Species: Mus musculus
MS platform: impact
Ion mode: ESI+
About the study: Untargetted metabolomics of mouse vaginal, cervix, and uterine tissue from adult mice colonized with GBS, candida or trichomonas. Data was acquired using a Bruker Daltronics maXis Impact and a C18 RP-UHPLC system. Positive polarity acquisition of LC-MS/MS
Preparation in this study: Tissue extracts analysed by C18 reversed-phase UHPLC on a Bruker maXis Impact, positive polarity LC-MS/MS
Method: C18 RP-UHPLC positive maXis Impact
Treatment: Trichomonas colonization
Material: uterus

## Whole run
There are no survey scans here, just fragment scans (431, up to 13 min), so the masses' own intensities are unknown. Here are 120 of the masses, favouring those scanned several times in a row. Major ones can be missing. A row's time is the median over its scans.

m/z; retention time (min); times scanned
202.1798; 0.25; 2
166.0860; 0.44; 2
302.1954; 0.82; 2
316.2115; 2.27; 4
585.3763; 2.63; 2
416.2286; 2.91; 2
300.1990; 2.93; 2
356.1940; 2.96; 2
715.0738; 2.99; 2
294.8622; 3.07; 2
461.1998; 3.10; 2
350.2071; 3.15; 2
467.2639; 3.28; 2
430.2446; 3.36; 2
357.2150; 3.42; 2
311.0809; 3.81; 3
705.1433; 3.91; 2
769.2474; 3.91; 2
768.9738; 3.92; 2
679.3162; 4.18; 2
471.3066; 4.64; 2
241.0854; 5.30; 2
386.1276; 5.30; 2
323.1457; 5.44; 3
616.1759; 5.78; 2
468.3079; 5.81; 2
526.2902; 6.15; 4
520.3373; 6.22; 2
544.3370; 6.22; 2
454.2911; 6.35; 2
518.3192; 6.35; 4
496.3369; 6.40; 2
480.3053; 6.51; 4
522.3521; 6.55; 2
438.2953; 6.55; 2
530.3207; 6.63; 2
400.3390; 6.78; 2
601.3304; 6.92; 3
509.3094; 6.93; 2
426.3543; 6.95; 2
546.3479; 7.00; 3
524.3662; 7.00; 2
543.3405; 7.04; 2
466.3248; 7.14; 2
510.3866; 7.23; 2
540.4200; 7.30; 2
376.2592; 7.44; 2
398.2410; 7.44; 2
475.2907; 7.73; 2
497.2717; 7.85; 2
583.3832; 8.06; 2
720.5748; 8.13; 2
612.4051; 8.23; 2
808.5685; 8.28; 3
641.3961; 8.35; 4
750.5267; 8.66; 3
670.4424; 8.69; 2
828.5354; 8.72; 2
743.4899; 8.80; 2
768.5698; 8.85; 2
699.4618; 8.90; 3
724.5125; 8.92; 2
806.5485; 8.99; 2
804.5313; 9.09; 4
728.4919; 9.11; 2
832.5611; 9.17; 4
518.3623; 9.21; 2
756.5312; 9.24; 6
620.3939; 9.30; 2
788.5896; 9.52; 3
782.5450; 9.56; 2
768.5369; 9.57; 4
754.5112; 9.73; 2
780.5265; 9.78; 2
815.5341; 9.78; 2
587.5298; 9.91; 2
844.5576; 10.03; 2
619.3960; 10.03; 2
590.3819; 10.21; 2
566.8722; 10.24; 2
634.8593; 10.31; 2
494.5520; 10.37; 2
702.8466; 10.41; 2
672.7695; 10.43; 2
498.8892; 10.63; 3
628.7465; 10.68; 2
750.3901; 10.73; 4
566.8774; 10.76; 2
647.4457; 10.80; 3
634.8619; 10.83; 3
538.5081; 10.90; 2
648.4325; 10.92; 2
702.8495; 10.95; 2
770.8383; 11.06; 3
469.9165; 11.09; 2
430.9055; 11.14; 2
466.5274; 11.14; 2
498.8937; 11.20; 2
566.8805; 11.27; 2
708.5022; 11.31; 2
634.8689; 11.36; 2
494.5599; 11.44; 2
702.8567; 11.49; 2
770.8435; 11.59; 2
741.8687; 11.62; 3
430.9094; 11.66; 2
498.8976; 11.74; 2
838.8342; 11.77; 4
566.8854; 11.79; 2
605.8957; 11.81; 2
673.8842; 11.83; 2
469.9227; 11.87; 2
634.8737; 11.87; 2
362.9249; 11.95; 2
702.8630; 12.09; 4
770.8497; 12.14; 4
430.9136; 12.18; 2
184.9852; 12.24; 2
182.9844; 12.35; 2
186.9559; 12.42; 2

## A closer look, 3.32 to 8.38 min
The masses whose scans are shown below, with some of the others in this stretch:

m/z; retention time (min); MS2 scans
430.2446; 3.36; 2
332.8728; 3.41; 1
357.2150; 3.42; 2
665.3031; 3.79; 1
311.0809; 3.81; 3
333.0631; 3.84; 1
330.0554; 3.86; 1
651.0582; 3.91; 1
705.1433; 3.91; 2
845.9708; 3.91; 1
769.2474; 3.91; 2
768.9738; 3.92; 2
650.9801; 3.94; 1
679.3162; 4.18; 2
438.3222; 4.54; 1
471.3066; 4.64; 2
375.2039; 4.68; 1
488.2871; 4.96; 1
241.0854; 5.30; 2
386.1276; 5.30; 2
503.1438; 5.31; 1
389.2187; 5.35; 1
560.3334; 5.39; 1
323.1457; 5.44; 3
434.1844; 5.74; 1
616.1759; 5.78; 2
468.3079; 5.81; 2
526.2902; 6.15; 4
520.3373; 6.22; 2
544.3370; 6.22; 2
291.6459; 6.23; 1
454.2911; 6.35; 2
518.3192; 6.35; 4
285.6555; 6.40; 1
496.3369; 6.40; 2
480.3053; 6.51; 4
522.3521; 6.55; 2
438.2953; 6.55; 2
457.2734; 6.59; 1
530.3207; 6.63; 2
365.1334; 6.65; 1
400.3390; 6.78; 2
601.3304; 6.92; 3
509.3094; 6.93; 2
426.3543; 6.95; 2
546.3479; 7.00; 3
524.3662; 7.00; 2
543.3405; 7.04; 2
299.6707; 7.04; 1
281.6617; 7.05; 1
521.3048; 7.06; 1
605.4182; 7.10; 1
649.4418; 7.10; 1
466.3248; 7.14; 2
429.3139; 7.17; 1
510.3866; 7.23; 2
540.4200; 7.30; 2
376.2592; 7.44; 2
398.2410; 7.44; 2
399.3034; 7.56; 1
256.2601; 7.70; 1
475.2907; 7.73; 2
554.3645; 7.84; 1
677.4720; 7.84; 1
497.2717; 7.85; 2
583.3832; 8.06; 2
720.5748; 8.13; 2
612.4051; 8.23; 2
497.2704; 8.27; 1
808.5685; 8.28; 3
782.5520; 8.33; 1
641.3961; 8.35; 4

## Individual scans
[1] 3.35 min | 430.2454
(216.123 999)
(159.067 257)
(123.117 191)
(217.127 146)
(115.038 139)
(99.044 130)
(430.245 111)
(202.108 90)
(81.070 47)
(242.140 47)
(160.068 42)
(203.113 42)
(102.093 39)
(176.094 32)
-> [M+H]+ of C21H35NO8, probably COC(=O)CCC(=O)OCCN1C(C)(C)CC(OC(=O)CCC(=O)OC)CC1(C)C. Class: Carboxylic acids and derivatives.
Peaks:
430.245: C21H36NO8+ (precursor)
216.123: C10H18NO4+
202.108: C9H16NO4+
123.117: C9H15+
115.038: C5H7O3+ (*C(=O)CCC(=O)OC)
99.044: C5H7O2+
81.070: C6H9+
Structure candidates for C21H35NO8 [M+H]+, most likely first:
COC(=O)CCC(=O)OCCN1C(C)(C)CC(OC(=O)CCC(=O)OC)CC1(C)C, p=0.78
other, p=0.22

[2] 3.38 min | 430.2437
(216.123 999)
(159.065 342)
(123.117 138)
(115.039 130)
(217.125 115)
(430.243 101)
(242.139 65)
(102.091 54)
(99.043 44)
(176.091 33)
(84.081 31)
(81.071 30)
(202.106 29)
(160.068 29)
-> [M+H]+ of C21H35NO8, probably COC(=O)CCC(=O)OCCN1C(C)(C)CC(OC(=O)CCC(=O)OC)CC1(C)C. Class: Carboxylic acids and derivatives.
Peaks:
430.243: C21H36NO8+ (precursor)
242.139: C12H20NO4+
216.123: C10H18NO4+
159.065: C7H11O4+ (*CCOC(=O)CCC(=O)OC)
123.117: C9H15+
115.039: C5H7O3+ (*C(=O)CCC(=O)OC)
102.091: C5H12NO+
99.043: C5H7O2+
Structure candidates for C21H35NO8 [M+H]+, most likely first:
COC(=O)CCC(=O)OCCN1C(C)(C)CC(OC(=O)CCC(=O)OC)CC1(C)C, p=0.78
other, p=0.22

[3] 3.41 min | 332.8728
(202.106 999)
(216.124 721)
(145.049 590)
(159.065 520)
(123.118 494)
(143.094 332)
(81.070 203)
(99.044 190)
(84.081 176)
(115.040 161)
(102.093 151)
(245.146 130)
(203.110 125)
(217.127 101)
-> Fragments with one fitting formula: 123.118 C9H15+, 102.093 C5H12NO+, 84.081 C5H10N+, 81.070 C6H9+. Often a marker: 84.081 (lysine or pipecolate immonium); isomers are possible.

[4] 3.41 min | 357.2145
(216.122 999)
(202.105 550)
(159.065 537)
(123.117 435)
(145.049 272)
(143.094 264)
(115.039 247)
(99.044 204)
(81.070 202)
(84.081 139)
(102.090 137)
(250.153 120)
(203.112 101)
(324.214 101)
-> Reads as magnesium adduct ion (MgC17H34N2O2Cl+).

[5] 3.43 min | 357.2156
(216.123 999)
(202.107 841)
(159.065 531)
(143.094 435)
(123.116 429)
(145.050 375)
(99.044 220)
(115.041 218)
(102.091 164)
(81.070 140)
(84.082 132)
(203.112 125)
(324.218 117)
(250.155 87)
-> Fragments with one fitting formula: 84.082 C5H10N+, 81.070 C6H9+. Formula candidates: C21H29N2O3+ 0.41.

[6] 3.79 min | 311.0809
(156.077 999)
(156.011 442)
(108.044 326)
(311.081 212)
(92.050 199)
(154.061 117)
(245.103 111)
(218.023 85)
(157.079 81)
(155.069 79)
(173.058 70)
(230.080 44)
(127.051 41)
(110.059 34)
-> [M+H]+ of C12H14N4O4S, probably Sulfadimethoxine, COc1cc(NS(=O)(=O)c2ccc(N)cc2)nc(OC)n1.
Peaks:
311.081: C12H15N4O4S+ (precursor)
245.103: C12H13N4O2+ loss of H2O2S
218.023: C6H8N3O4S+ (*S(=O)(=O)Nc1cc(OC)nc(OC)n1)
156.077: C6H10N3O2+ (*Nc1cc(OC)nc(OC)n1)
156.011: C6H6NO2S+ (*S(=O)(=O)c1ccc(N)cc1)
155.069: C8H11O3+
154.061: C6H8N3O2+ (*Nc1cc(OC)nc(OC)n1)
127.051: C5H7N2O2+
108.044: C6H6NO+
92.050: C6H6N+ (*c1ccc(N)cc1)
Structure candidates for C12H14N4O4S [M+H]+, most likely first:
Sulfadimethoxine, COc1cc(NS(=O)(=O)c2ccc(N)cc2)nc(OC)n1, p=0.79
sulphamoprine, COc1cc(OC)nc(NS(=O)(=O)c2ccc(N)cc2)n1, p=0.09
Sulfadoxine, COc1ncnc(NS(=O)(=O)c2ccc(N)cc2)c1OC, p=0.05
other, p=0.07

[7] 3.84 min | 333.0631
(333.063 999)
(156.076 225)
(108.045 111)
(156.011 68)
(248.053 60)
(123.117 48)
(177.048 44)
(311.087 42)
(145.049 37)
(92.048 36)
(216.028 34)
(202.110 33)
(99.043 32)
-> Elutes with scan 6, and together they fit one molecule, C12H14N4O4S, as [M+H]+ there and [M+Na]+ here. Likely Sulfadimethoxine, COc1cc(NS(=O)(=O)c2ccc(N)cc2)nc(OC)n1 or a close isomer (C12H14N4O4S, [M+Na]+). Class: Benzene and substituted derivatives.
Peaks:
333.063: C12H14N4NaO4S+ (precursor)
177.048: C9H9N2S+
156.011: C6H6NO2S+
108.045: C6H6NO+
99.043: C5H7O2+
Structure candidates for C12H14N4O4S [M+Na]+, most likely first:
Sulfadimethoxine, COc1cc(NS(=O)(=O)c2ccc(N)cc2)nc(OC)n1, p=0.34
sulphamoprine, COc1cc(OC)nc(NS(=O)(=O)c2ccc(N)cc2)n1, p=0.04
other, p=0.62

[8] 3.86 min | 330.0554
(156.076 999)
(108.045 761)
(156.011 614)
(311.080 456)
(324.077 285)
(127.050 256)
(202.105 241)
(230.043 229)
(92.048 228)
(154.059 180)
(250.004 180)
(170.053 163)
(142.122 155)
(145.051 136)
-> Formula candidates: C12H16N3O4S2+ 0.24.

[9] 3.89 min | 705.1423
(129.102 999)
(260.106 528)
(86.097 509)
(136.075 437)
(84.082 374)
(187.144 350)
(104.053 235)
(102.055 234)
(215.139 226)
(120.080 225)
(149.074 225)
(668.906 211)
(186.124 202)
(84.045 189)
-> Fragments with one fitting formula: 102.055 C4H8NO2+, 86.097 C5H12N+, 84.082 C5H10N+, 84.045 C4H6NO+. Often a marker: 86.097 (leucine or isoleucine immonium), 84.082 (lysine or pipecolate immonium), 84.045 (glutamate or glutamine fragment); isomers are possible.

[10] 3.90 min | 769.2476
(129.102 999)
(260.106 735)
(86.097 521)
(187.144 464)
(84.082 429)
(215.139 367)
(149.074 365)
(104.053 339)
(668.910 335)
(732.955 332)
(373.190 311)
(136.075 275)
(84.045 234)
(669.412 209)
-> Fragments with one fitting formula: 86.097 C5H12N+, 84.082 C5H10N+, 84.045 C4H6NO+. Often a marker: 86.097 (leucine or isoleucine immonium), 84.082 (lysine or pipecolate immonium), 84.045 (glutamate or glutamine fragment); isomers are possible.

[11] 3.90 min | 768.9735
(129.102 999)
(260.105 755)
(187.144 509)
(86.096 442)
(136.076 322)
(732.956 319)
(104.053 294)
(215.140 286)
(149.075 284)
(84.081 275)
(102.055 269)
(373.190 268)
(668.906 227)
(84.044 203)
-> Precursor loses 2 H2O to 732.956. Fragments with one fitting formula: 102.055 C4H8NO2+, 86.096 C5H12N+, 84.081 C5H10N+. Often a marker: 86.096 (leucine or isoleucine immonium), 84.081 (lysine or pipecolate immonium); isomers are possible.

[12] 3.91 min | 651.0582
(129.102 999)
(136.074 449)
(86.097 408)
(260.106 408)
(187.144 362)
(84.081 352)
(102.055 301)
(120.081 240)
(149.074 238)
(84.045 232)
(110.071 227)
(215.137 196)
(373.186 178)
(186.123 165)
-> Fragments with one fitting formula: 102.055 C4H8NO2+, 86.097 C5H12N+, 84.081 C5H10N+, 84.045 C4H6NO+. Often a marker: 86.097 (leucine or isoleucine immonium), 84.081 (lysine or pipecolate immonium), 84.045 (glutamate or glutamine fragment); isomers are possible.

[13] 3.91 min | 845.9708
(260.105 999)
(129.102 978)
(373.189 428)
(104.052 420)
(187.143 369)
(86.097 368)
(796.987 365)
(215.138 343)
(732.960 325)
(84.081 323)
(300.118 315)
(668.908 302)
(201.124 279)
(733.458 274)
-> Fragments with one fitting formula: 86.097 C5H12N+, 84.081 C5H10N+. Often a marker: 86.097 (leucine or isoleucine immonium), 84.081 (lysine or pipecolate immonium); isomers are possible.

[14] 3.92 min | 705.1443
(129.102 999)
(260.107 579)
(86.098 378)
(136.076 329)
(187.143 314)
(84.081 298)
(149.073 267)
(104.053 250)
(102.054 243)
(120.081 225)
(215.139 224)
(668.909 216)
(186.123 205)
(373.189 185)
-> Fragments with one fitting formula: 102.054 C4H8NO2+, 86.098 C5H12N+, 84.081 C5H10N+. Often a marker: 86.098 (leucine or isoleucine immonium), 84.081 (lysine or pipecolate immonium); isomers are possible.

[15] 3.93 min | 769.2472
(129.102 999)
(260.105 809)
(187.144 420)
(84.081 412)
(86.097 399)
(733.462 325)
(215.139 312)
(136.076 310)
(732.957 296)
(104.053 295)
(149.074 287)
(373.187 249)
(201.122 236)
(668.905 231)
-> Fragments with one fitting formula: 86.097 C5H12N+, 84.081 C5H10N+. Often a marker: 86.097 (leucine or isoleucine immonium), 84.081 (lysine or pipecolate immonium); isomers are possible.

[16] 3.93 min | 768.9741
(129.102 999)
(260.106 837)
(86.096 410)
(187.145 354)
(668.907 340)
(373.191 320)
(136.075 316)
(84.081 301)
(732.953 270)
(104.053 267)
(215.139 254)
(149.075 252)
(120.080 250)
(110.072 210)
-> Precursor loses 2 H2O to 732.953. Fragments with one fitting formula: 86.096 C5H12N+, 84.081 C5H10N+. Often a marker: 86.096 (leucine or isoleucine immonium), 84.081 (lysine or pipecolate immonium); isomers are possible.

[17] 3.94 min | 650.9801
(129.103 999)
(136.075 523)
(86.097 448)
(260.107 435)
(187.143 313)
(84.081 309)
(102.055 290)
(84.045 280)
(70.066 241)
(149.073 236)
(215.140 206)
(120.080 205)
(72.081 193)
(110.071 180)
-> Fragments with one fitting formula: 102.055 C4H8NO2+, 86.097 C5H12N+, 84.081 C5H10N+, 84.045 C4H6NO+, 72.081 C4H10N+, 70.066 C4H8N+. Often a marker: 86.097 (leucine or isoleucine immonium), 84.081 (lysine or pipecolate immonium), 84.045 (glutamate or glutamine fragment); isomers are possible.

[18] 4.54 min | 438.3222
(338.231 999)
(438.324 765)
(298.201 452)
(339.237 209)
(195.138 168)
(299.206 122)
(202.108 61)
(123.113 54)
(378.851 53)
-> Formula candidates: C25H44NO5+ 0.21.

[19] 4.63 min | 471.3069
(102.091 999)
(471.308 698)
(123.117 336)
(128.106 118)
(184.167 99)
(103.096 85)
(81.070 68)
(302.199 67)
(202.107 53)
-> Likely formula C24H42N2O7 ([M+H]+, ion C24H43N2O7+).
Peaks:
471.308: C24H43N2O7+ (precursor)
202.107: C9H16NO4+
184.167: C11H22NO+
128.106: C7H14NO+
123.117: C9H15+
102.091: C5H12NO+
81.070: C6H9+

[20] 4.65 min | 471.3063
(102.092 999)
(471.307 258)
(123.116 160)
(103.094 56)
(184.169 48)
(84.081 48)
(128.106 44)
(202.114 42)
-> Ion formula probably C24H43N2O7+.
Peaks:
471.307: C24H43N2O7+ (precursor)
184.169: C11H22NO+
128.106: C7H14NO+
123.116: C9H15+
102.092: C5H12NO+
84.081: C5H10N+

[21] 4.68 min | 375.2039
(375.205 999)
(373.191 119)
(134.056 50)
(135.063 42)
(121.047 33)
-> Ion formula probably C24H27N2O2+. A better scan would help confirm this.

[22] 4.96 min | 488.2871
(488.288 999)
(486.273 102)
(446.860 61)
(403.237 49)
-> Ion formula probably C28H39N3NaO3+. A better scan would help confirm this.

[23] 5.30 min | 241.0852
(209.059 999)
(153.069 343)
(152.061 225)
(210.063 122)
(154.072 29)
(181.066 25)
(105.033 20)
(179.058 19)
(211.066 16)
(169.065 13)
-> Methyl 2-benzoylbenzoate, C15H12O3, [M+H]+, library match (level 2). SMILES COC(=O)c1ccccc1C(=O)c1ccccc1.
Peaks:
209.059: C14H9O2+ loss of CH4O
181.066: C13H9O+ (*c1ccccc1C(=O)c1ccccc1)
169.065: C12H9O+ loss of C3H4O2
153.069: C12H9+ loss of C3H4O3
105.033: C7H5O+ benzoyl

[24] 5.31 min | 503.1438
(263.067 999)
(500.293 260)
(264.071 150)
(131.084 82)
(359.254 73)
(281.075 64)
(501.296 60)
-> Elutes with scan 23, and the two masses fit one molecule, C15H12O3, as [M+H]+ there and [2M+Na]+ here. That would make the ion C30H24NaO6+.
Peaks:
281.075: C15H14NaO4+

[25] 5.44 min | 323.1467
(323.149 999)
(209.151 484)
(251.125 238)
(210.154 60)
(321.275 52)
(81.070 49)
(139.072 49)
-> Ion formula probably C15H24NaO6+. A better scan would help confirm this.
Peaks:
139.072: C6H12NaO2+
81.070: C6H9+

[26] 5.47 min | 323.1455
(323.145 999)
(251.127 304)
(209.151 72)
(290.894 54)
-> Ion formula C15H24NaO6+; adduct and structure open. A better scan would help confirm this.
Peaks:
323.145: C15H24NaO6+ (precursor)
251.127: C14H19O4+

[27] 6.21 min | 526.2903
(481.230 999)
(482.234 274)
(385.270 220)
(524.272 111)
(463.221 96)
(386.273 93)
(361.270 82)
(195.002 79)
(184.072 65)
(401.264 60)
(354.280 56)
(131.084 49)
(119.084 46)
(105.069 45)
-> Ion formula C27H45NO7P+; adduct and structure open. A better scan would help confirm this.
Peaks:
481.230: C25H38O7P+ loss of C2H7N
463.221: C25H36O6P+
361.270: C23H37O3+
354.280: C24H36NO+
195.002: C5H8O6P+
184.072: C5H15NO4P+
131.084: C10H11+
119.084: C9H11+
105.069: C8H9+

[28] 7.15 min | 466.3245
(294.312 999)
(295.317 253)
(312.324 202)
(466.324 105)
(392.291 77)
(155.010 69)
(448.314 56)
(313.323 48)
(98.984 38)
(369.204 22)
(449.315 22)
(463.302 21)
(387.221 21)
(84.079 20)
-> Likely formula C23H48NO6P ([M+H]+, ion C23H49NO6P+).
Peaks:
466.324: C23H49NO6P+ (precursor)
448.314: C23H47NO5P+ loss of H2O
392.291: C20H43NO4P+ loss of C3H6O2
312.324: C20H42NO+
294.312: C20H40N+
Structure candidates for C23H48NO6P [M+H]+, most likely first:
CCCCCCCCC=CCCCCCCCCNCCOP(=O)(O)OCC(O)CO (in silico), p=0.09
other, p=0.91

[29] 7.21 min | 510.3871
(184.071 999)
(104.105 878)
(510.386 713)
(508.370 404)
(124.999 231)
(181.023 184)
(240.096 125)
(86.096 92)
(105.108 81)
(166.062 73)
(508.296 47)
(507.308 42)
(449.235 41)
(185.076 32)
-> Likely formula C26H56NO6P ([M+H]+, ion C26H57NO6P+).
Peaks:
510.386: C26H57NO6P+ (precursor)
240.096: C8H19NO5P+
184.071: C5H15NO4P+
181.023: C5H10O5P+
124.999: C2H6O4P+
104.105: C5H14NO+
86.096: C5H12N+

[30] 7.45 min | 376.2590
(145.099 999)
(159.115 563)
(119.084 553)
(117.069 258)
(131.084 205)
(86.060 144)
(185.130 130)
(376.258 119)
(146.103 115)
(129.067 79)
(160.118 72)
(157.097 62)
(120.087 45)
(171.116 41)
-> Likely formula C26H33NO ([M+H]+, ion C26H34NO+).
Peaks:
376.258: C26H34NO+ (precursor)
185.130: C14H17+
171.116: C13H15+
159.115: C12H15+
145.099: C11H13+
131.084: C10H11+
119.084: C9H11+
117.069: C9H9+
86.060: C4H8NO+

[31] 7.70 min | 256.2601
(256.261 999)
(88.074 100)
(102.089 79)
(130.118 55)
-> Likely formula C16H33NO ([M+H]+, ion C16H34NO+).
Peaks:
256.261: C16H34NO+ (precursor)
102.089: C5H12NO+
88.074: C4H10NO+
Structure candidates for C16H33NO [M+H]+, most likely first:
Palmitamide, CCCCCCCCCCCCCCCC(N)=O, p=0.10
N-ethyltetradecanamide, CCCCCCCCCCCCCC(=O)NCC, p=0.05
N-methylpentadecanamide, CCCCCCCCCCCCCCC(=O)NC, p=0.05
other, p=0.80

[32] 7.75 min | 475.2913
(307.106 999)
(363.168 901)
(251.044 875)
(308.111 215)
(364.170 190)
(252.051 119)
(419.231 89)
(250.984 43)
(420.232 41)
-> [M+H]+ of C28H43O4P; best candidate, uncertain: bis(2,4-ditert-butylphenyl) hydrogen phosphate, CC(C)(C)c1ccc(OP(=O)(O)Oc2ccc(C(C)(C)C)cc2C(C)(C)C)c(C(C)(C)C)c1. Class: Organic phosphoric acids and derivatives.
Peaks:
419.231: C24H36O4P+ loss of C4H8
363.168: C20H28O4P+
307.106: C16H20O4P+
251.044: C12H12O4P+
Structure candidates for C28H43O4P [M+H]+, most likely first:
bis(2,4-ditert-butylphenyl) hydrogen phosphate, CC(C)(C)c1ccc(OP(=O)(O)Oc2ccc(C(C)(C)C)cc2C(C)(C)C)c(C(C)(C)C)c1, p=0.58
other, p=0.42

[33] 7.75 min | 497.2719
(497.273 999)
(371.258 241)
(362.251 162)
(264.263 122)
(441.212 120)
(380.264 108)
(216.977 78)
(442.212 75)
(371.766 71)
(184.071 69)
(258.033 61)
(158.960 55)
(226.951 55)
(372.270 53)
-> [M+H]+ of C24H40N4O5S; best candidate, uncertain: Cc1c(C)c(S(=O)(=O)NC(N)=NCCCC(N)C(=O)OC(C)(C)C)c(C)c2c1OC(C)(C)CC2. A better scan would help confirm this.
Peaks:
497.273: C24H41N4O5S+ (precursor)
441.212: C20H33N4O5S+ loss of C4H8
371.258: C21H39O3S+
362.251: C22H36NOS+
184.071: C7H10N3O3+
Structure candidates for C24H40N4O5S [M+H]+, most likely first:
Cc1c(C)c(S(=O)(=O)NC(N)=NCCCC(N)C(=O)OC(C)(C)C)c(C)c2c1OC(C)(C)CC2, p=0.51
other, p=0.49

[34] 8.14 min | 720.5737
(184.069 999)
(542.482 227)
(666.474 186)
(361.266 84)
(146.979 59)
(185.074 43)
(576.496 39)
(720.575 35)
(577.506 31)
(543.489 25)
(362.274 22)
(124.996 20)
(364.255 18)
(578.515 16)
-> Ion formula probably C39H80N2O7P+. What was isolated is the M+1 isotope of that ion.

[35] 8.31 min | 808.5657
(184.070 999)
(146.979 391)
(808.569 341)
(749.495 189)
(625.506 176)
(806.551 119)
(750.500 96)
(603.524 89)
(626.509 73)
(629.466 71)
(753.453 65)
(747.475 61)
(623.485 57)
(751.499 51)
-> Ion formula probably C46H81NO8P+. What was isolated is the M+2 isotope of that ion.

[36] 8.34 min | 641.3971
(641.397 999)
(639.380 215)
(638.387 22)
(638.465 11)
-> Ion formula probably C36H58NaO8+. A better scan would help confirm this.

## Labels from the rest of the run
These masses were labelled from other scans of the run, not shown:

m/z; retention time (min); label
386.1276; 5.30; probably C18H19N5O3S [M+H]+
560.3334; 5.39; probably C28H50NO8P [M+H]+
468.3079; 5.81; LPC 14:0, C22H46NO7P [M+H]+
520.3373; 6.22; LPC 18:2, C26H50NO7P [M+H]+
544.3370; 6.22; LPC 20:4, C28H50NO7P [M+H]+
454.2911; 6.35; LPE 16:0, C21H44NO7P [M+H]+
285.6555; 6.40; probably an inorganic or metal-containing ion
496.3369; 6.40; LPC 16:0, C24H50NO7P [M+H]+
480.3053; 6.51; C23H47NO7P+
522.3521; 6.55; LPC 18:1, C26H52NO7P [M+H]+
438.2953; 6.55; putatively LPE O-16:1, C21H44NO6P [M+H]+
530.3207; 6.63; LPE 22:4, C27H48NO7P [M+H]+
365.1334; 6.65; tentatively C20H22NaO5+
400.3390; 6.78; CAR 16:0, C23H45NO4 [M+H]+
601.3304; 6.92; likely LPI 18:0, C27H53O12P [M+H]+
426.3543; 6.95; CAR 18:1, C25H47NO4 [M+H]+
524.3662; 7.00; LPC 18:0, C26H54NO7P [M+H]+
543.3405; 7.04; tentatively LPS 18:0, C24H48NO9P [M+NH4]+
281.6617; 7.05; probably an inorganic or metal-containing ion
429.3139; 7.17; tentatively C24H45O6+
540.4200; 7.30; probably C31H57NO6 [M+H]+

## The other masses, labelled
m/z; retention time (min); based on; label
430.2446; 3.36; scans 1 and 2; likely COC(=O)CCC(=O)OCCN1C(C)(C)CC(OC(=O)CCC(=O)OC)CC1(C)C, C21H35NO8 [M+H]+, usually a lab contaminant
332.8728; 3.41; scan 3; unknown
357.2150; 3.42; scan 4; probably a magnesium adduct ion
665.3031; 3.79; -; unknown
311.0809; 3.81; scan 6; likely Sulfadimethoxine, C12H14N4O4S [M+H]+, often an added standard
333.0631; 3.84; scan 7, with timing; probably [M+Na]+ of the molecule that gives 311.0809 (likely Sulfadimethoxine), often an added standard
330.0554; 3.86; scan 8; unknown
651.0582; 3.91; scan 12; unknown
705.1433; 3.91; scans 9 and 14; unknown
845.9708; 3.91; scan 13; unknown
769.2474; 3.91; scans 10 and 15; unknown
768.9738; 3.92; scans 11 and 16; unknown
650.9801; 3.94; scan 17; unknown
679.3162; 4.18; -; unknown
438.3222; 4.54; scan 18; unknown
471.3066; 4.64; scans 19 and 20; probably C24H42N2O7 [M+H]+
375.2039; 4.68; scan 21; tentatively C24H27N2O2+
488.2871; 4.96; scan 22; tentatively C28H39N3NaO3+
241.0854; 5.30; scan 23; putatively Methyl 2-benzoylbenzoate, C15H12O3 [M+H]+, usually a lab contaminant
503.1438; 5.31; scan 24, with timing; probably [2M+Na]+ of the molecule that gives 241.0854 (putatively Methyl 2-benzoylbenzoate), usually a lab contaminant
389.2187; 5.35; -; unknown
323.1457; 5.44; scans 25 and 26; tentatively C15H24NaO6+
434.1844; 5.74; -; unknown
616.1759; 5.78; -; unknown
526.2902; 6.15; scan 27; probably C27H45NO7P+
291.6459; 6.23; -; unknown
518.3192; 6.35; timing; probably [M+Na]+ of the molecule that gives 496.3369 (LPC 16:0)
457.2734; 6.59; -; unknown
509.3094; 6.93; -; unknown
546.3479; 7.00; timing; probably [M+Na]+ of the molecule that gives 524.3662 (LPC 18:0)
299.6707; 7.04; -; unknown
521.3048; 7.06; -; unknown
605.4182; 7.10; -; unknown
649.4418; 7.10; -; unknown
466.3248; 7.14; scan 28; probably C23H48NO6P [M+H]+
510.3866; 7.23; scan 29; probably C26H56NO6P [M+H]+
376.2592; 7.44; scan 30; probably C26H33NO [M+H]+
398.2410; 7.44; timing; probably [M+Na]+ of the molecule that gives 376.2592 (C26H33NO)
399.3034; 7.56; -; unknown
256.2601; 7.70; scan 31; probably C16H33NO [M+H]+
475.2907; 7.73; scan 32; tentatively bis(2,4-ditert-butylphenyl) hydrogen phosphate, C28H43O4P [M+H]+, usually a lab contaminant
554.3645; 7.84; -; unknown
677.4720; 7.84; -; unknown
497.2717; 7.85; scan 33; tentatively Cc1c(C)c(S(=O)(=O)NC(N)=NCCCC(N)C(=O)OC(C)(C)C)c(C)c2c1OC(C)(C)CC2, C24H40N4O5S [M+H]+
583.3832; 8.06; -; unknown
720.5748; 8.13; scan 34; perhaps an isotope peak of C39H80N2O7P+
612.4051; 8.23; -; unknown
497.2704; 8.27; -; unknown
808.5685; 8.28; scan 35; perhaps an isotope peak of C46H81NO8P+
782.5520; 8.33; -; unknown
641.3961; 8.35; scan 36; tentatively C36H58NaO8+

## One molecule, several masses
- At 3.81 min, 2 masses probably come from one molecule, likely Sulfadimethoxine (C12H14N4O4S), often an added standard: 311.0809 [M+H]+ and 333.0631 [M+Na]+.
- At 5.30 min, 2 masses probably come from one molecule, putatively Methyl 2-benzoylbenzoate (C15H12O3), usually a lab contaminant: 241.0854 [M+H]+ and 503.1438 [2M+Na]+.
- At 6.40 min, 2 masses probably come from one molecule, LPC 16:0 (C24H50NO7P): 496.3369 [M+H]+ and 518.3192 [M+Na]+.
- At 7.00 min, 2 masses probably come from one molecule, LPC 18:0 (C26H54NO7P): 524.3662 [M+H]+ and 546.3479 [M+Na]+.
- At 7.44 min, 2 masses probably come from one molecule, C26H33NO: 376.2592 [M+H]+ and 398.2410 [M+Na]+.